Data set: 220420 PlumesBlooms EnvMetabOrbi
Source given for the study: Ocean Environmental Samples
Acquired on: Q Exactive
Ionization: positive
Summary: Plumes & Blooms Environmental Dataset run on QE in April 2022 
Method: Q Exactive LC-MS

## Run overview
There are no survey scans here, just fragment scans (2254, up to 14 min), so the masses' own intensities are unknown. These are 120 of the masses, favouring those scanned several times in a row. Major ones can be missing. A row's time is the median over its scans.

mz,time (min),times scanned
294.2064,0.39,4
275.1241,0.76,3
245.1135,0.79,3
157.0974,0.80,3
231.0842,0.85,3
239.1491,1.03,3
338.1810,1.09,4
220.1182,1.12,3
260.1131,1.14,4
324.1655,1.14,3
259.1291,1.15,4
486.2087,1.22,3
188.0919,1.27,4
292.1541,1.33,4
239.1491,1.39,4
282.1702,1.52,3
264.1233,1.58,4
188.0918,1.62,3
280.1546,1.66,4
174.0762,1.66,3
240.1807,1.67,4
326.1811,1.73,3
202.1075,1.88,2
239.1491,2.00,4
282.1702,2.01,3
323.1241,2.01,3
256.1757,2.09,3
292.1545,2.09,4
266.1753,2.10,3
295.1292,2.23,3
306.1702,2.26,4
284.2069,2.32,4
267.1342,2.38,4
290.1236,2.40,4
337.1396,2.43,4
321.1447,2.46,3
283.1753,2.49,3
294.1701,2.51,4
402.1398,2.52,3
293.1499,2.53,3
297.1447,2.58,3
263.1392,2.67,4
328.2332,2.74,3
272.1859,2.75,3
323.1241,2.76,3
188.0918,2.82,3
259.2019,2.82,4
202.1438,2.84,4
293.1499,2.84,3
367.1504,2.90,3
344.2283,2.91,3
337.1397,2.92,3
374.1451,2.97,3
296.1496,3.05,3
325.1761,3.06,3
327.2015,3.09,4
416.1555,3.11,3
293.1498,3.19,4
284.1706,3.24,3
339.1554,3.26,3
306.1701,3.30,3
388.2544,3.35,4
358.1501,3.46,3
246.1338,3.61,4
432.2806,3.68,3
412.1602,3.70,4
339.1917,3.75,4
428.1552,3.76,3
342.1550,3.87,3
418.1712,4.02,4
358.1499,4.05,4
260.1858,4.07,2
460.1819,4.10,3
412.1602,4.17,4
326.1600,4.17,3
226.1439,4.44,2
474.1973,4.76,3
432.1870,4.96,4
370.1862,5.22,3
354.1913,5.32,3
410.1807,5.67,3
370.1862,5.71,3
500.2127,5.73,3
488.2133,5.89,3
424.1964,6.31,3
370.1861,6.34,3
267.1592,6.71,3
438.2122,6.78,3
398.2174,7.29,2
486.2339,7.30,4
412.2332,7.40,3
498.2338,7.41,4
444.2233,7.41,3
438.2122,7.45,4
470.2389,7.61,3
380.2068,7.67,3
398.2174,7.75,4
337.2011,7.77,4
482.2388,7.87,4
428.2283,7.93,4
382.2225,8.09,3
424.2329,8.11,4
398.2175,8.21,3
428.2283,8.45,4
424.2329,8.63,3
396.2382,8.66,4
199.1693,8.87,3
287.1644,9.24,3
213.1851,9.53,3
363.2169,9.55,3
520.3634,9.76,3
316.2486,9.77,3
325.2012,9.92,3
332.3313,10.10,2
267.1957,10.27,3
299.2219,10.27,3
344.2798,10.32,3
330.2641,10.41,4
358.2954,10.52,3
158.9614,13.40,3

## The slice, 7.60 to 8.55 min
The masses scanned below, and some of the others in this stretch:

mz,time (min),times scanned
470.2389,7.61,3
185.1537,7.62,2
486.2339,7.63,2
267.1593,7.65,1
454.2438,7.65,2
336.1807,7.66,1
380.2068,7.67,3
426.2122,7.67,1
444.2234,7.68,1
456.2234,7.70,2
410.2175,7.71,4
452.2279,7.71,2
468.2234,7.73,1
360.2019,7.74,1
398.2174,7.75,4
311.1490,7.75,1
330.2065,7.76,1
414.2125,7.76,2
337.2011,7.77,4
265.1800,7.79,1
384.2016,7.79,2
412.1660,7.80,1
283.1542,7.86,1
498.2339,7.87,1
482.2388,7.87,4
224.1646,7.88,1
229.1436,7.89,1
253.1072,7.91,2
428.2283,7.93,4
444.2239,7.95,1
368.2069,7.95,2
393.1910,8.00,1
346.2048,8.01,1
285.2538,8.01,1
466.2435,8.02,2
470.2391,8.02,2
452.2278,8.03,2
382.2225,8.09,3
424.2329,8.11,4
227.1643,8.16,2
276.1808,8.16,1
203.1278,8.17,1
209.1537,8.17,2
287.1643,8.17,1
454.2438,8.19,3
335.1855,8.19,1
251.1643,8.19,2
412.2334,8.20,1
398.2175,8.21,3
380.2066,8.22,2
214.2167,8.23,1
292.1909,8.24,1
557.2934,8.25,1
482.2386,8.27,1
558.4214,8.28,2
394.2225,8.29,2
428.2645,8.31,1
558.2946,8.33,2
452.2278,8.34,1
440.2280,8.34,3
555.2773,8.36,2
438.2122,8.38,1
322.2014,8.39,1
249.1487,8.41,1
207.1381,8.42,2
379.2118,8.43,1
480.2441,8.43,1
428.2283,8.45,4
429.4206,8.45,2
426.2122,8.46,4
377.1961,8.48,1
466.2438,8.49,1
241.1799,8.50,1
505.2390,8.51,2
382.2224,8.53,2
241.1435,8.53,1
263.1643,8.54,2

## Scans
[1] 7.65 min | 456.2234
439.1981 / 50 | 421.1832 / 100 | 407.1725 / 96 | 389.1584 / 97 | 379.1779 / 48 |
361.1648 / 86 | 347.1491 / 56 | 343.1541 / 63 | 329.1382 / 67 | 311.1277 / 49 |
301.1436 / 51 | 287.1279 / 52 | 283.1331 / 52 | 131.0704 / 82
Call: The ion is C22H34NO9+.
Peak formulas, by exact mass: 131.0704 C6H11O3+ | 311.1277 C19H19O4+ | 329.1382 C19H21O5+ | 343.1541 C20H23O5+ | 347.1491 C19H23O6+ | 361.1648 C20H25O6+

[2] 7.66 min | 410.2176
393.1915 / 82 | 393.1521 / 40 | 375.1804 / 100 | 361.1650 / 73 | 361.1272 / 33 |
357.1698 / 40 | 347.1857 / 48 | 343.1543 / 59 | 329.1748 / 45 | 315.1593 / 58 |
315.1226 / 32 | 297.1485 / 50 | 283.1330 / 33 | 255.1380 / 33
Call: Likely formula C21H28O7 ([M+NH4]+, ion C21H32NO7+).
Peak formulas, by exact mass: 283.1330 C18H19O3+ | 297.1485 C19H21O3+ | 315.1226 C18H19O5+ | 315.1593 C19H23O4+ | 329.1748 C20H25O4+ | 343.1543 C20H23O5+ | 347.1857 C20H27O5+ (loss of CH5NO2) | 357.1698 C21H25O5+ (loss of 2 H2O + NH3) | 361.1650 C20H25O6+ | 375.1804 C21H27O6+ (loss of H2O + NH3) | 393.1915 C21H29O7+ (loss of NH3)

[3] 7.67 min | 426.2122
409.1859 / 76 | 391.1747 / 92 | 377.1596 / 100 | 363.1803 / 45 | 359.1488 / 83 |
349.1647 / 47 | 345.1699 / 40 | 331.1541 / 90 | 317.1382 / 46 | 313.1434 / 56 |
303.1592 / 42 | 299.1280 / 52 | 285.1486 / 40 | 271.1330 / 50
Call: Likely formula C21H28O8 ([M+NH4]+, ion C21H32NO8+).
Peak formulas, by exact mass: 285.1486 C18H21O3+ | 299.1280 C18H19O4+ | 303.1592 C18H23O4+ (loss of C3H9NO4) | 313.1434 C19H21O4+ | 317.1382 C18H21O5+ | 331.1541 C19H23O5+ | 345.1699 C20H25O5+ | 349.1647 C19H25O6+ (loss of C2H7NO2) | 359.1488 C20H23O6+ | 363.1803 C20H27O6+ (loss of CH5NO2) | 377.1596 C20H25O7+ | 391.1747 C21H27O7+ (loss of H2O + NH3) | 409.1859 C21H29O8+ (loss of NH3)

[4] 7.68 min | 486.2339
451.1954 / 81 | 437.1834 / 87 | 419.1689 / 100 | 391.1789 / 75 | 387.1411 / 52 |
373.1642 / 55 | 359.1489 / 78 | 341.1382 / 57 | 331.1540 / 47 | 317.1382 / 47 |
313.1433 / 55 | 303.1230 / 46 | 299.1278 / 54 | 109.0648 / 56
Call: The ion is C23H36NO10+.
Peak formulas, by exact mass: 109.0648 C7H9O+ | 341.1382 C20H21O5+ | 359.1489 C20H23O6+ | 373.1642 C21H25O6+ | 451.1954 C23H31O9+ (loss of H2O + NH3)

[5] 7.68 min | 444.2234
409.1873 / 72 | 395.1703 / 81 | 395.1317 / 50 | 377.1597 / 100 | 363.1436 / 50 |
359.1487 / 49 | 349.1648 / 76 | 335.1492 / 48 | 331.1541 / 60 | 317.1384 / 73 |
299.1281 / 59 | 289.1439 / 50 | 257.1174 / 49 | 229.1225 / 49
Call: Likely formula C21H30O9 ([M+NH4]+, ion C21H34NO9+).
Peak formulas, by exact mass: 229.1225 C15H17O2+ | 299.1281 C18H19O4+ | 317.1384 C18H21O5+ | 331.1541 C19H23O5+ | 335.1492 C18H23O6+ | 349.1648 C19H25O6+ | 359.1487 C20H23O6+ | 363.1436 C19H23O7+ | 377.1597 C20H25O7+ | 395.1703 C20H27O8+ | 409.1873 C21H29O8+ (loss of H2O + NH3)

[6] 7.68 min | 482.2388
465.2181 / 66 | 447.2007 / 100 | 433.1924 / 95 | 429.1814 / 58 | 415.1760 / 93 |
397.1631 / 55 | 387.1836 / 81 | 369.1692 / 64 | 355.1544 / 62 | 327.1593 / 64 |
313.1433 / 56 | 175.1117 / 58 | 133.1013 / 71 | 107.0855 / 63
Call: The ion is C24H36NO9+.
Peak formulas, by exact mass: 107.0855 C8H11+ | 133.1013 C10H13+ | 175.1117 C12H15O+ | 355.1544 C21H23O5+ | 369.1692 C22H25O5+ | 415.1760 C23H27O7+ | 447.2007 C24H31O8+ (loss of H2O + NH3)

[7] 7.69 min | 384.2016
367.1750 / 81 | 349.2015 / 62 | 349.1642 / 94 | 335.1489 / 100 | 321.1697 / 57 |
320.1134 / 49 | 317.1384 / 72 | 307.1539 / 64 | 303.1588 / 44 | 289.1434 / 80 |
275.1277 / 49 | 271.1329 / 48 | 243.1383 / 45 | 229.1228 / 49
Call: Likely formula C19H26O7 ([M+NH4]+, ion C19H30NO7+).
Peak formulas, by exact mass: 243.1383 C16H19O2+ | 271.1329 C17H19O3+ | 275.1277 C16H19O4+ | 289.1434 C17H21O4+ | 303.1588 C18H23O4+ | 307.1539 C17H23O5+ (loss of C2H7NO2) | 317.1384 C18H21O5+ | 321.1697 C18H25O5+ (loss of CH5NO2) | 335.1489 C18H23O6+ | 349.1642 C19H25O6+ (loss of H2O + NH3) | 367.1750 C19H27O7+ (loss of NH3)

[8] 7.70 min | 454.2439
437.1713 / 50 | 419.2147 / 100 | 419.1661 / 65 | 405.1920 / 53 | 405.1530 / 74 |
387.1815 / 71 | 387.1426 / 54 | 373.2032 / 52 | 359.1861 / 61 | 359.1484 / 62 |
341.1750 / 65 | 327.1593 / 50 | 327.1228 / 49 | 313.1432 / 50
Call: Likely formula C23H32O8 ([M+NH4]+, ion C23H36NO8+).

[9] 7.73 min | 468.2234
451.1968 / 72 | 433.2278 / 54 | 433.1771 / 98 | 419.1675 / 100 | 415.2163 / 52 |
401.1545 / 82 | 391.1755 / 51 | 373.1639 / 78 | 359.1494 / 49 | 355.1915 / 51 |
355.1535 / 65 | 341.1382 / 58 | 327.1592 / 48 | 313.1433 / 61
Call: Likely formula C23H30O9 ([M+NH4]+, ion C23H34NO9+).
Peak formulas, by exact mass: 327.1592 C20H23O4+ | 341.1382 C20H21O5+ | 355.1535 C21H23O5+ | 355.1915 C22H27O4+ | 359.1494 C20H23O6+ | 373.1639 C21H25O6+ | 391.1755 C21H27O7+ (loss of C2H7NO2) | 451.1968 C23H31O9+ (loss of NH3)

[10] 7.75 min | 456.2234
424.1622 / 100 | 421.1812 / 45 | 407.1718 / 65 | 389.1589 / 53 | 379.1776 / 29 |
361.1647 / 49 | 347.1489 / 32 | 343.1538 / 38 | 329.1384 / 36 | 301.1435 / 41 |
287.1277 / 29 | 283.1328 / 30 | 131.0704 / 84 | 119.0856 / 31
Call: The ion is C22H34NO9+.
Peak formulas, by exact mass: 119.0856 C9H11+ | 131.0704 C6H11O3+ | 329.1384 C19H21O5+ | 343.1538 C20H23O5+ | 347.1489 C19H23O6+ | 361.1647 C20H25O6+ | 389.1589 C21H25O7+

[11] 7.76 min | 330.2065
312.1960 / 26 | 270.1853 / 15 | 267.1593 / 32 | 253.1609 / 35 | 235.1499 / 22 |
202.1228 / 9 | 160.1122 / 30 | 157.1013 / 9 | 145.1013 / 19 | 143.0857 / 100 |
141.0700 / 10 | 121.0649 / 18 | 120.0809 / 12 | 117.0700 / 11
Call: The ion is C20H28NO3+.
Peak formulas, by exact mass: 117.0700 C9H9+ | 120.0809 C8H10N+ | 121.0649 C8H9O+ | 141.0700 C11H9+ (loss of C9H19NO3) | 143.0857 C11H11+ (loss of C9H17NO3) | 145.1013 C11H13+ (loss of C9H15NO3) | 157.1013 C12H13+ (loss of C8H15NO3) | 160.1122 C11H14N+ (loss of C9H14O3) | 202.1228 C13H16NO+ (loss of C7H12O2) | 270.1853 C18H24NO+ (loss of C2H4O2) | 312.1960 C20H26NO2+ (loss of H2O)

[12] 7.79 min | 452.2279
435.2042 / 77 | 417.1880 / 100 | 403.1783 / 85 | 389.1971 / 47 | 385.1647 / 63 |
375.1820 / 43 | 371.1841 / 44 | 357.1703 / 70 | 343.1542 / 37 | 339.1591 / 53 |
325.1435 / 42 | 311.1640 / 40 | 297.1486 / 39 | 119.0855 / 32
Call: Likely formula C23H30O8 ([M+NH4]+, ion C23H34NO8+).
Peak formulas, by exact mass: 119.0855 C9H11+ | 311.1640 C20H23O3+ | 325.1435 C20H21O4+ | 339.1591 C21H23O4+ | 343.1542 C20H23O5+ | 357.1703 C21H25O5+ | 385.1647 C22H25O6+ | 389.1971 C22H29O6+ (loss of CH5NO2)

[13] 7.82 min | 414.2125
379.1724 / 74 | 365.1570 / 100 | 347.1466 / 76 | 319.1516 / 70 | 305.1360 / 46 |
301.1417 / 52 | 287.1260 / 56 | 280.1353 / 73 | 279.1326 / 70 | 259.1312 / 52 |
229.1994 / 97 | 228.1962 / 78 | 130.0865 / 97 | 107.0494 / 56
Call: The ion is C20H32NO8+. A better scan would help confirm this.

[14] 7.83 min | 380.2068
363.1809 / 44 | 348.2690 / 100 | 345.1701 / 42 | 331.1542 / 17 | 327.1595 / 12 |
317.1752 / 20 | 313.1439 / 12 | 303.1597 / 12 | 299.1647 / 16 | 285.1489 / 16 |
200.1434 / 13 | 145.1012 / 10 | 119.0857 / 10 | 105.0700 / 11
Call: Likely formula C20H26O6 ([M+NH4]+, ion C20H30NO6+).
Peak formulas, by exact mass: 105.0700 C8H9+ | 119.0857 C9H11+ | 145.1012 C11H13+ | 200.1434 C14H18N+ (loss of C6H12O6) | 285.1489 C18H21O3+ | 299.1647 C19H23O3+ | 303.1597 C18H23O4+ (loss of C2H7NO2) | 313.1439 C19H21O4+ | 317.1752 C19H25O4+ (loss of CH5NO2) | 327.1595 C20H23O4+ (loss of 2 H2O + NH3) | 331.1542 C19H23O5+ | 345.1701 C20H25O5+ (loss of H2O + NH3) | 363.1809 C20H27O6+ (loss of NH3)

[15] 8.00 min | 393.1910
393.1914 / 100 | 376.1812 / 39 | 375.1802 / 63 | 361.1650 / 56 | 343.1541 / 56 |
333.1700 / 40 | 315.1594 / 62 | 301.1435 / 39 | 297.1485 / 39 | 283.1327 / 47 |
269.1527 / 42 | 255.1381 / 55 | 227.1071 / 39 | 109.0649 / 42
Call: The ion is C21H29O7+.
Peak formulas, by exact mass: 109.0649 C7H9O+ | 227.1071 C15H15O2+ (loss of C6H14O5) | 255.1381 C17H19O2+ (loss of C4H10O5) | 283.1327 C18H19O3+ | 297.1485 C19H21O3+ | 301.1435 C18H21O4+ (loss of C3H8O3) | 315.1594 C19H23O4+ (loss of C2H6O3) | 333.1700 C19H25O5+ (loss of C2H4O2) | 343.1541 C20H23O5+ | 361.1650 C20H25O6+ (loss of CH4O) | 375.1802 C21H27O6+ (loss of H2O) | 393.1914 precursor

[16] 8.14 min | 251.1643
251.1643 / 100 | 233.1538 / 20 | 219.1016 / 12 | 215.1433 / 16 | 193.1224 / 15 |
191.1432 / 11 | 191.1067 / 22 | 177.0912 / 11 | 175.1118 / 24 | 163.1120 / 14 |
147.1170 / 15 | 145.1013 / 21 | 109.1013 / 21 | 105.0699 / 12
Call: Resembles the [M+H-H2O]+ spectrum of artemisinin (CC1CCC2C(C)C(=O)OC3OC4(C)CCC1C32OO4, m/z 265.1434); the precursor differs by +H2 -O. (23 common, 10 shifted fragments) Ion formula C15H23O3+. Treat the relationship as a lead only.
Peak formulas, by exact mass: 105.0699 C8H9+ (loss of C7H14O3) | 109.1013 C8H13+ (loss of C7H10O3) | 145.1013 C11H13+ (loss of C4H10O3) | 147.1170 C11H15+ (loss of C4H8O3) | 163.1120 C11H15O+ (loss of C4H8O2) | 175.1118 C12H15O+ (loss of C3H8O2) | 177.0912 C11H13O2+ (loss of C4H10O) | 191.1067 C12H15O2+ (loss of C3H8O) | 191.1432 C13H19O+ (loss of C2H4O2) | 193.1224 C12H17O2+ (loss of C3H6O) | 215.1433 C15H19O+ (loss of 2 H2O) | 233.1538 C15H21O2+ (loss of H2O) | 251.1643 precursor

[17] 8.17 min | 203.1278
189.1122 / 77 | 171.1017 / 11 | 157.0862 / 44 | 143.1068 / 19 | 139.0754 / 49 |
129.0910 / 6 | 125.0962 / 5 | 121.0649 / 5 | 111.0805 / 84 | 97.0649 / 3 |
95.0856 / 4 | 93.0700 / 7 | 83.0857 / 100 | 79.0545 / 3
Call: Likely formula C10H18O4 ([M+H]+, ion C10H19O4+).
Candidates for C10H18O4 [M+H]+, with the chance of each: 8-ethoxy-8-oxooctanoic acid, CCOC(=O)CCCCCCC(=O)O 0.18 | Dimethyl suberate, COC(=O)CCCCCCC(=O)OC 0.13 | Sebacic acid, O=C(O)CCCCCCCCC(=O)O 0.09 | COC(=O)CCCCCCCC(=O)O 0.08 | other 0.52
Peak formulas, by exact mass: 83.0857 C6H11+ (loss of C4H8O4) | 93.0700 C7H9+ | 111.0805 C7H11O+ (loss of C3H8O3) | 121.0649 C8H9O+ | 125.0962 C8H13O+ (loss of C2H6O3) | 129.0910 C7H13O2+ (loss of C3H6O2) | 139.0754 C8H11O2+ | 143.1068 C8H15O2+ (loss of C2H4O2) | 157.0862 C8H13O3+ (loss of C2H6O) | 171.1017 C9H15O3+ (loss of CH4O) | 189.1122 C9H17O4+ (loss of CH2)

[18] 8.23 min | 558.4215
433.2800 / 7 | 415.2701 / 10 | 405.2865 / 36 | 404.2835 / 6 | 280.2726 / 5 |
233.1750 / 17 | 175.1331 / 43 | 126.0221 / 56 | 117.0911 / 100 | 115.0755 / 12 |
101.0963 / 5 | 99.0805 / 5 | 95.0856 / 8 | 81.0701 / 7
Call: Ion formula probably C27H60NO10+.
Peak formulas, by exact mass: 81.0701 C6H9+ | 95.0856 C7H11+ | 99.0805 C6H11O+ | 101.0963 C6H13O+ | 115.0755 C6H11O2+ | 117.0911 C6H13O2+ | 175.1331 C9H19O3+ | 233.1750 C12H25O4+

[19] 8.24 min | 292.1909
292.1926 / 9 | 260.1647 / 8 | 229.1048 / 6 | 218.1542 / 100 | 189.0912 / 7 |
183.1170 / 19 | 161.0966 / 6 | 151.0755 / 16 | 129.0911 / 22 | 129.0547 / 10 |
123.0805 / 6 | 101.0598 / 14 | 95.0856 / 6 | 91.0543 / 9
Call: The ion is C17H26NO3+.
Peak formulas, by exact mass: 91.0543 C7H7+ | 95.0856 C7H11+ (loss of C10H15NO3) | 101.0598 C5H9O2+ (loss of C12H17NO) | 123.0805 C8H11O+ (loss of C9H15NO2) | 129.0547 C6H9O3+ (loss of C11H17N) | 129.0911 C7H13O2+ (loss of C10H13NO) | 151.0755 C9H11O2+ (loss of C8H15NO) | 161.0966 C11H13O+ (loss of C6H13NO2) | 183.1170 C14H15+ | 189.0912 C12H13O2+ (loss of C5H13NO) | 218.1542 C14H20NO+ (loss of C3H6O2) | 260.1647 C16H22NO2+ (loss of CH4O) | 292.1926 precursor

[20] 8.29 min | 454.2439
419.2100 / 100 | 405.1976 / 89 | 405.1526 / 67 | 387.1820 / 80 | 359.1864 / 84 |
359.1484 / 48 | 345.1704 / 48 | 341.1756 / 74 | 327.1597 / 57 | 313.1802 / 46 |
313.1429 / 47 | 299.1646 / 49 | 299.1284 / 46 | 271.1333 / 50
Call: The ion is C23H36NO8+.

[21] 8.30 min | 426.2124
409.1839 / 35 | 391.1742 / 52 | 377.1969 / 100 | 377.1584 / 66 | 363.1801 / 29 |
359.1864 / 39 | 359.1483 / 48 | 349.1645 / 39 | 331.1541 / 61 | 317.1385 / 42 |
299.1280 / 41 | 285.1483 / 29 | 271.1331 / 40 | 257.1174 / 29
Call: Likely formula C21H28O8 ([M+NH4]+, ion C21H32NO8+).
Peak formulas, by exact mass: 285.1483 C18H21O3+ | 299.1280 C18H19O4+ | 317.1385 C18H21O5+ | 331.1541 C19H23O5+ | 349.1645 C19H25O6+ (loss of C2H7NO2) | 359.1483 C20H23O6+ | 363.1801 C20H27O6+ (loss of CH5NO2)

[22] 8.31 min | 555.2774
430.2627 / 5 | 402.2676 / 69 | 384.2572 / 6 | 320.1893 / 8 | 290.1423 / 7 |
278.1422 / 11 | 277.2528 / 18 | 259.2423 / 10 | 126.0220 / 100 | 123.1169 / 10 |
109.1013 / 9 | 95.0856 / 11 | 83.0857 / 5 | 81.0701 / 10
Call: Likely formula C24H46N2O8S2 ([M+H]+, ion C24H47N2O8S2+).
Peak formulas, by exact mass: 81.0701 C6H9+ | 83.0857 C6H11+ | 95.0856 C7H11+ | 109.1013 C8H13+ | 123.1169 C9H15+ | 126.0220 C2H8NO3S+ | 259.2423 C19H31+ | 277.2528 C19H33O+ | 278.1422 C12H24NO4S+ | 290.1423 C13H24NO4S+ | 320.1893 C15H30NO4S+ | 384.2572 C21H38NO3S+ (loss of C3H9NO5S) | 402.2676 C21H40NO4S+ (loss of C3H7NO4S) | 430.2627 C22H40NO5S+ (loss of C2H7NO3S)

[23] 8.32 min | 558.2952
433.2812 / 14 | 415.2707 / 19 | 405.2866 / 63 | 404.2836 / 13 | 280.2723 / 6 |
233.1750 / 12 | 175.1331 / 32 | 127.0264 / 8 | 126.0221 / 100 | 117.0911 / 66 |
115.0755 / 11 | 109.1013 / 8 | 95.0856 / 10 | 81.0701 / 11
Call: Ion formula probably C24H49N2O8S2+. What was isolated is the M+1 isotope of that ion.

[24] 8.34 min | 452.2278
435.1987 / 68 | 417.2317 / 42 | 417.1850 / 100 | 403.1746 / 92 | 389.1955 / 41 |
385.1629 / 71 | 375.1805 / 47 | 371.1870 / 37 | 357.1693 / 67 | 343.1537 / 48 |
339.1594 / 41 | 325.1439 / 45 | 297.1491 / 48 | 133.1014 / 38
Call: The ion is C23H34NO8+.
Peak formulas, by exact mass: 133.1014 C10H13+ | 325.1439 C20H21O4+ | 339.1594 C21H23O4+ | 343.1537 C20H23O5+ | 357.1693 C21H25O5+ | 375.1805 C21H27O6+ (loss of C2H7NO2) | 389.1955 C22H29O6+ (loss of CH5NO2) | 403.1746 C22H27O7+

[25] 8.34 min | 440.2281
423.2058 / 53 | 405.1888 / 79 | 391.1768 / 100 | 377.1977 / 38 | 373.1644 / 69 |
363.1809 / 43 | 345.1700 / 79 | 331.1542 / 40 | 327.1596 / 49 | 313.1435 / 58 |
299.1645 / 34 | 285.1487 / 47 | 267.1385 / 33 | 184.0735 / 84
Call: No annotation.

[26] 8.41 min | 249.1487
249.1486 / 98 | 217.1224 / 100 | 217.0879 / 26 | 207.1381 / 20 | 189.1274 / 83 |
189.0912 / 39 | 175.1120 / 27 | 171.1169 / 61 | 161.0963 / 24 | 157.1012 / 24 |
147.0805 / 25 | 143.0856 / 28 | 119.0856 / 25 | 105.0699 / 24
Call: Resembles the [M+H]+ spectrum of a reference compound (CC1C(=O)OC2C1CCC1(C)C(=O)C(=O)C(O)C(C)C21, m/z 281.1384); the precursor differs by -O2. 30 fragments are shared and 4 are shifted. Formula C15H20O3, [M+H]+. Most simply two oxygens fewer, position undetermined. The link is tentative.
Peak formulas, by exact mass: 105.0699 C8H9+ (loss of C7H12O3) | 119.0856 C9H11+ (loss of C6H10O3) | 143.0856 C11H11+ (loss of C4H10O3) | 147.0805 C10H11O+ (loss of C5H10O2) | 157.1012 C12H13+ (loss of C3H8O3) | 161.0963 C11H13O+ (loss of C4H8O2) | 171.1169 C13H15+ (loss of C2H6O3) | 175.1120 C12H15O+ (loss of C3H6O2) | 189.0912 C12H13O2+ (loss of C3H8O) | 189.1274 C13H17O+ (loss of C2H4O2) | 207.1381 C13H19O2+ (loss of C2H2O) | 217.1224 C14H17O2+ (loss of CH4O) | 249.1486 precursor

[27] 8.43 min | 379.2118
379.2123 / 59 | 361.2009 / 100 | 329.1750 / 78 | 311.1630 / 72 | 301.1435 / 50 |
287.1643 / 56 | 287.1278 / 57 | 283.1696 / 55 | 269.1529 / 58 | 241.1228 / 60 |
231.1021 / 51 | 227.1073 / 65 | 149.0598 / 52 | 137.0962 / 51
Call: The ion is C21H31O6+.
Peak formulas, by exact mass: 137.0962 C9H13O+ | 149.0598 C9H9O2+ | 231.1021 C14H15O3+ (loss of C7H16O3) | 269.1529 C18H21O2+ | 283.1696 C19H23O2+ | 287.1643 C18H23O3+ (loss of C3H8O3) | 301.1435 C18H21O4+ | 329.1750 C20H25O4+ | 361.2009 C21H29O5+ (loss of H2O) | 379.2123 precursor

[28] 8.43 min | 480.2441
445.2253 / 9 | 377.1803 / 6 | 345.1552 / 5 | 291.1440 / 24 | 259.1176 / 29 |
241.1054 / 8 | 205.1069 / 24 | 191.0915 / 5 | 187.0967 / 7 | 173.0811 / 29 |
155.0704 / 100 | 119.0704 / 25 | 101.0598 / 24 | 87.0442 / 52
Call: Likely formula C21H34O11 ([M+NH4]+, ion C21H38NO11+).
Peak formulas, by exact mass: 87.0442 C4H7O2+ | 101.0598 C5H9O2+ | 119.0704 C5H11O3+ | 155.0704 C8H11O3+ | 173.0811 C8H13O4+ | 187.0967 C9H15O4+ | 191.0915 C8H15O5+ | 205.1069 C9H17O5+ | 259.1176 C12H19O6+ | 291.1440 C13H23O7+ (loss of C8H15NO4) | 345.1552 C16H25O8+ (loss of C5H13NO3) | 377.1803 C17H29O9+ (loss of C4H9NO2)

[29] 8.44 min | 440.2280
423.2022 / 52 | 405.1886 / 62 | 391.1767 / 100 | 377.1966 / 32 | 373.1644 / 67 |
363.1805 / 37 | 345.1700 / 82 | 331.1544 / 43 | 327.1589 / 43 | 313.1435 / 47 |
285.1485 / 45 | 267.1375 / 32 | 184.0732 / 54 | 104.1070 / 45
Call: Precursor loses NH3 to 423.2022. Ranked ion formulas (unconfirmed): C22H34NO8+ 0.55. If C22H34NO8+: fragments: 423.2022 C22H31O8+, 377.1966 C21H29O6+, 373.1644 C21H25O6+, 363.1805 C20H27O6+, 345.1700 C20H25O5+, 331.1544 C19H23O5+, 327.1589 C20H23O4+, 313.1435 C19H21O4+.

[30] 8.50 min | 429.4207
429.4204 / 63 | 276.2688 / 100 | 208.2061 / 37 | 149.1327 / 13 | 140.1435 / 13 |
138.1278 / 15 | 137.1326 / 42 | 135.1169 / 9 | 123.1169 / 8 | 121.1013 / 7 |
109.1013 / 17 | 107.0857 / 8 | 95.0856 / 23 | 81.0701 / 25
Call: Tentatively CC(C)=CCNCCCCN(CC=C(C)C)CC1C(C)=CCC2C(C)(C)CCCC12C or a related isomer (C29H52N2, [M+H]+).
Candidates for C29H52N2 [M+H]+, with the chance of each: CC(C)=CCNCCCCN(CC=C(C)C)CC1C(C)=CCC2C(C)(C)CCCC12C 0.19 | CC(C)=CCCC(C)=CCCC(C)=CCNCCCCNCC=C(C)CCC=C(C)C (in silico) 0.10 | other 0.71
Peak formulas, by exact mass: 81.0701 C6H9+ | 95.0856 C7H11+ | 107.0857 C8H11+ | 109.1013 C8H13+ | 121.1013 C9H13+ | 123.1169 C9H15+ | 135.1169 C10H15+ | 137.1326 C10H17+ | 138.1278 C9H16N+ | 140.1435 C9H18N+ | 149.1327 C11H17+ | 208.2061 C14H26N+ | 276.2688 C19H34N+ (loss of C10H19N) | 429.4204 precursor

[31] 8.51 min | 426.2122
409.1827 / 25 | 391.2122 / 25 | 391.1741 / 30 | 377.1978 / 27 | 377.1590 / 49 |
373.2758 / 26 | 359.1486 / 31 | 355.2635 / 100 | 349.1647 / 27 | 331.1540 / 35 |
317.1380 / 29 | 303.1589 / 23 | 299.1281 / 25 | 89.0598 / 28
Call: Likely formula C21H28O8 ([M+NH4]+, ion C21H32NO8+).
Peak formulas, by exact mass: 89.0598 C4H9O2+ | 299.1281 C18H19O4+ | 303.1589 C18H23O4+ (loss of C3H9NO4) | 317.1380 C18H21O5+ | 331.1540 C19H23O5+ | 349.1647 C19H25O6+ (loss of C2H7NO2) | 359.1486 C20H23O6+ | 377.1590 C20H25O7+

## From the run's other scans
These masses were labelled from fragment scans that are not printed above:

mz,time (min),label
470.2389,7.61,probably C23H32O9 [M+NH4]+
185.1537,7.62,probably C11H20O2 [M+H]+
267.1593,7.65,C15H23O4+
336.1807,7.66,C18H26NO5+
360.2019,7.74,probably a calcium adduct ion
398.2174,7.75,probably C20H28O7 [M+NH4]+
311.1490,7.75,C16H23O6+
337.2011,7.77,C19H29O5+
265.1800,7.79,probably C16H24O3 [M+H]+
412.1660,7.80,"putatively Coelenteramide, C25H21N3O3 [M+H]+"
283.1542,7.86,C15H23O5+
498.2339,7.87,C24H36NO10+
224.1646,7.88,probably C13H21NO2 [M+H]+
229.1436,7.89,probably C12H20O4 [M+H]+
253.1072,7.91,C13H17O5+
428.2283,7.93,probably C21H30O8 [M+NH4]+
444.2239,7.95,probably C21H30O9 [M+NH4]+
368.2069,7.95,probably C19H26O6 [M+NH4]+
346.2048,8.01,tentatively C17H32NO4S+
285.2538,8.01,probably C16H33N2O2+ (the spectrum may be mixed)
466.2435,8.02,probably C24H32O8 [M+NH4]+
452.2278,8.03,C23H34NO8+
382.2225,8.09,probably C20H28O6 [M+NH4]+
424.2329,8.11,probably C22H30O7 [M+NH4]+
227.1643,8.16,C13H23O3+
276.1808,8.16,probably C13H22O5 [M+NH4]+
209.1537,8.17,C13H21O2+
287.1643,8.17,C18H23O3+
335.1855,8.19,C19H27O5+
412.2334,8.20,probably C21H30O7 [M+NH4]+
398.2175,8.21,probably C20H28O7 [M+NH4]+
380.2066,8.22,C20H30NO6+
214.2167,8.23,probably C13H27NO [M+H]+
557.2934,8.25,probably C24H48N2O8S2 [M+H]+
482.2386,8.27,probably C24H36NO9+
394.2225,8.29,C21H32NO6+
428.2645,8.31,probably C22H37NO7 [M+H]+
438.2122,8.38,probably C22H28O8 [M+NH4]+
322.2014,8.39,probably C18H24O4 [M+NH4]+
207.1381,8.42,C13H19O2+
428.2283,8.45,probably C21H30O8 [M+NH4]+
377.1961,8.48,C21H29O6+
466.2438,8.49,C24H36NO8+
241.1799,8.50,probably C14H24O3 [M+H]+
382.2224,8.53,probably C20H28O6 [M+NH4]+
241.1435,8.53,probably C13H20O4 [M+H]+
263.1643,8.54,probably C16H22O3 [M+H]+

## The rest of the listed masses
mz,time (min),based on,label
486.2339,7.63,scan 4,C23H36NO10+
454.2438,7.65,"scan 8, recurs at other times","probably C23H32O8 [M+NH4]+ (perhaps background, or a peak's tail)"
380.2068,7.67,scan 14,probably C20H26O6 [M+NH4]+
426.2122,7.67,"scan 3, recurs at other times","probably C21H28O8 [M+NH4]+ (perhaps background, or a peak's tail)"
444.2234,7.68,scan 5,probably C21H30O9 [M+NH4]+
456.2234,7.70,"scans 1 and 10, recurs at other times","C22H34NO9+ (perhaps background, or a peak's tail)"
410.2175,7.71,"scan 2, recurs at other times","probably C21H28O7 [M+NH4]+ (perhaps background, or a peak's tail)"
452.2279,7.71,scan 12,probably C23H30O8 [M+NH4]+
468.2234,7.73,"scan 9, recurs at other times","probably C23H30O9 [M+NH4]+ (perhaps background, or a peak's tail)"
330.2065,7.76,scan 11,C20H28NO3+
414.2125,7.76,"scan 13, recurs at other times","probably C20H32NO8+ (perhaps background, or a peak's tail)"
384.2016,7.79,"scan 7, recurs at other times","probably C19H26O7 [M+NH4]+ (perhaps background, or a peak's tail)"
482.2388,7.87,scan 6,C24H36NO9+
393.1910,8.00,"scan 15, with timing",probably [M+H-H2O]+ of the molecule that gives 428.2283 (C21H30O8)
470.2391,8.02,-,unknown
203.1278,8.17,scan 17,probably C10H18O4 [M+H]+
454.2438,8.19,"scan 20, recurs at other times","probably C23H36NO8+ (perhaps background, or a peak's tail)"
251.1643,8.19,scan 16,C15H23O3+
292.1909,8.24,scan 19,C17H26NO3+
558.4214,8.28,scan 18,tentatively C27H60NO10+
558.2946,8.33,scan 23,perhaps an isotope peak of C24H49N2O8S2+
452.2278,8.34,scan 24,C23H34NO8+
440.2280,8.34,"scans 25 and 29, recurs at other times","unknown (perhaps background, or a peak's tail)"
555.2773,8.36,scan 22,probably C24H46N2O8S2 [M+H]+
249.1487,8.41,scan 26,probably C15H20O3 [M+H]+
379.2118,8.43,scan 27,C21H31O6+
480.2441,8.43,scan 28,probably C21H34O11 [M+NH4]+
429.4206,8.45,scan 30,"tentatively CC(C)=CCNCCCCN(CC=C(C)C)CC1C(C)=CCC2C(C)(C)CCCC12C or an isomer, C29H52N2 [M+H]+"
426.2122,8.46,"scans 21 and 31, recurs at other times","probably C21H28O8 [M+NH4]+ (perhaps background, or a peak's tail)"
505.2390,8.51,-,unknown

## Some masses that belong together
- At 7.93 min, 2 masses probably come from one molecule, C21H30O8: 428.2283 [M+NH4]+ and 393.1910 [M+H-H2O]+.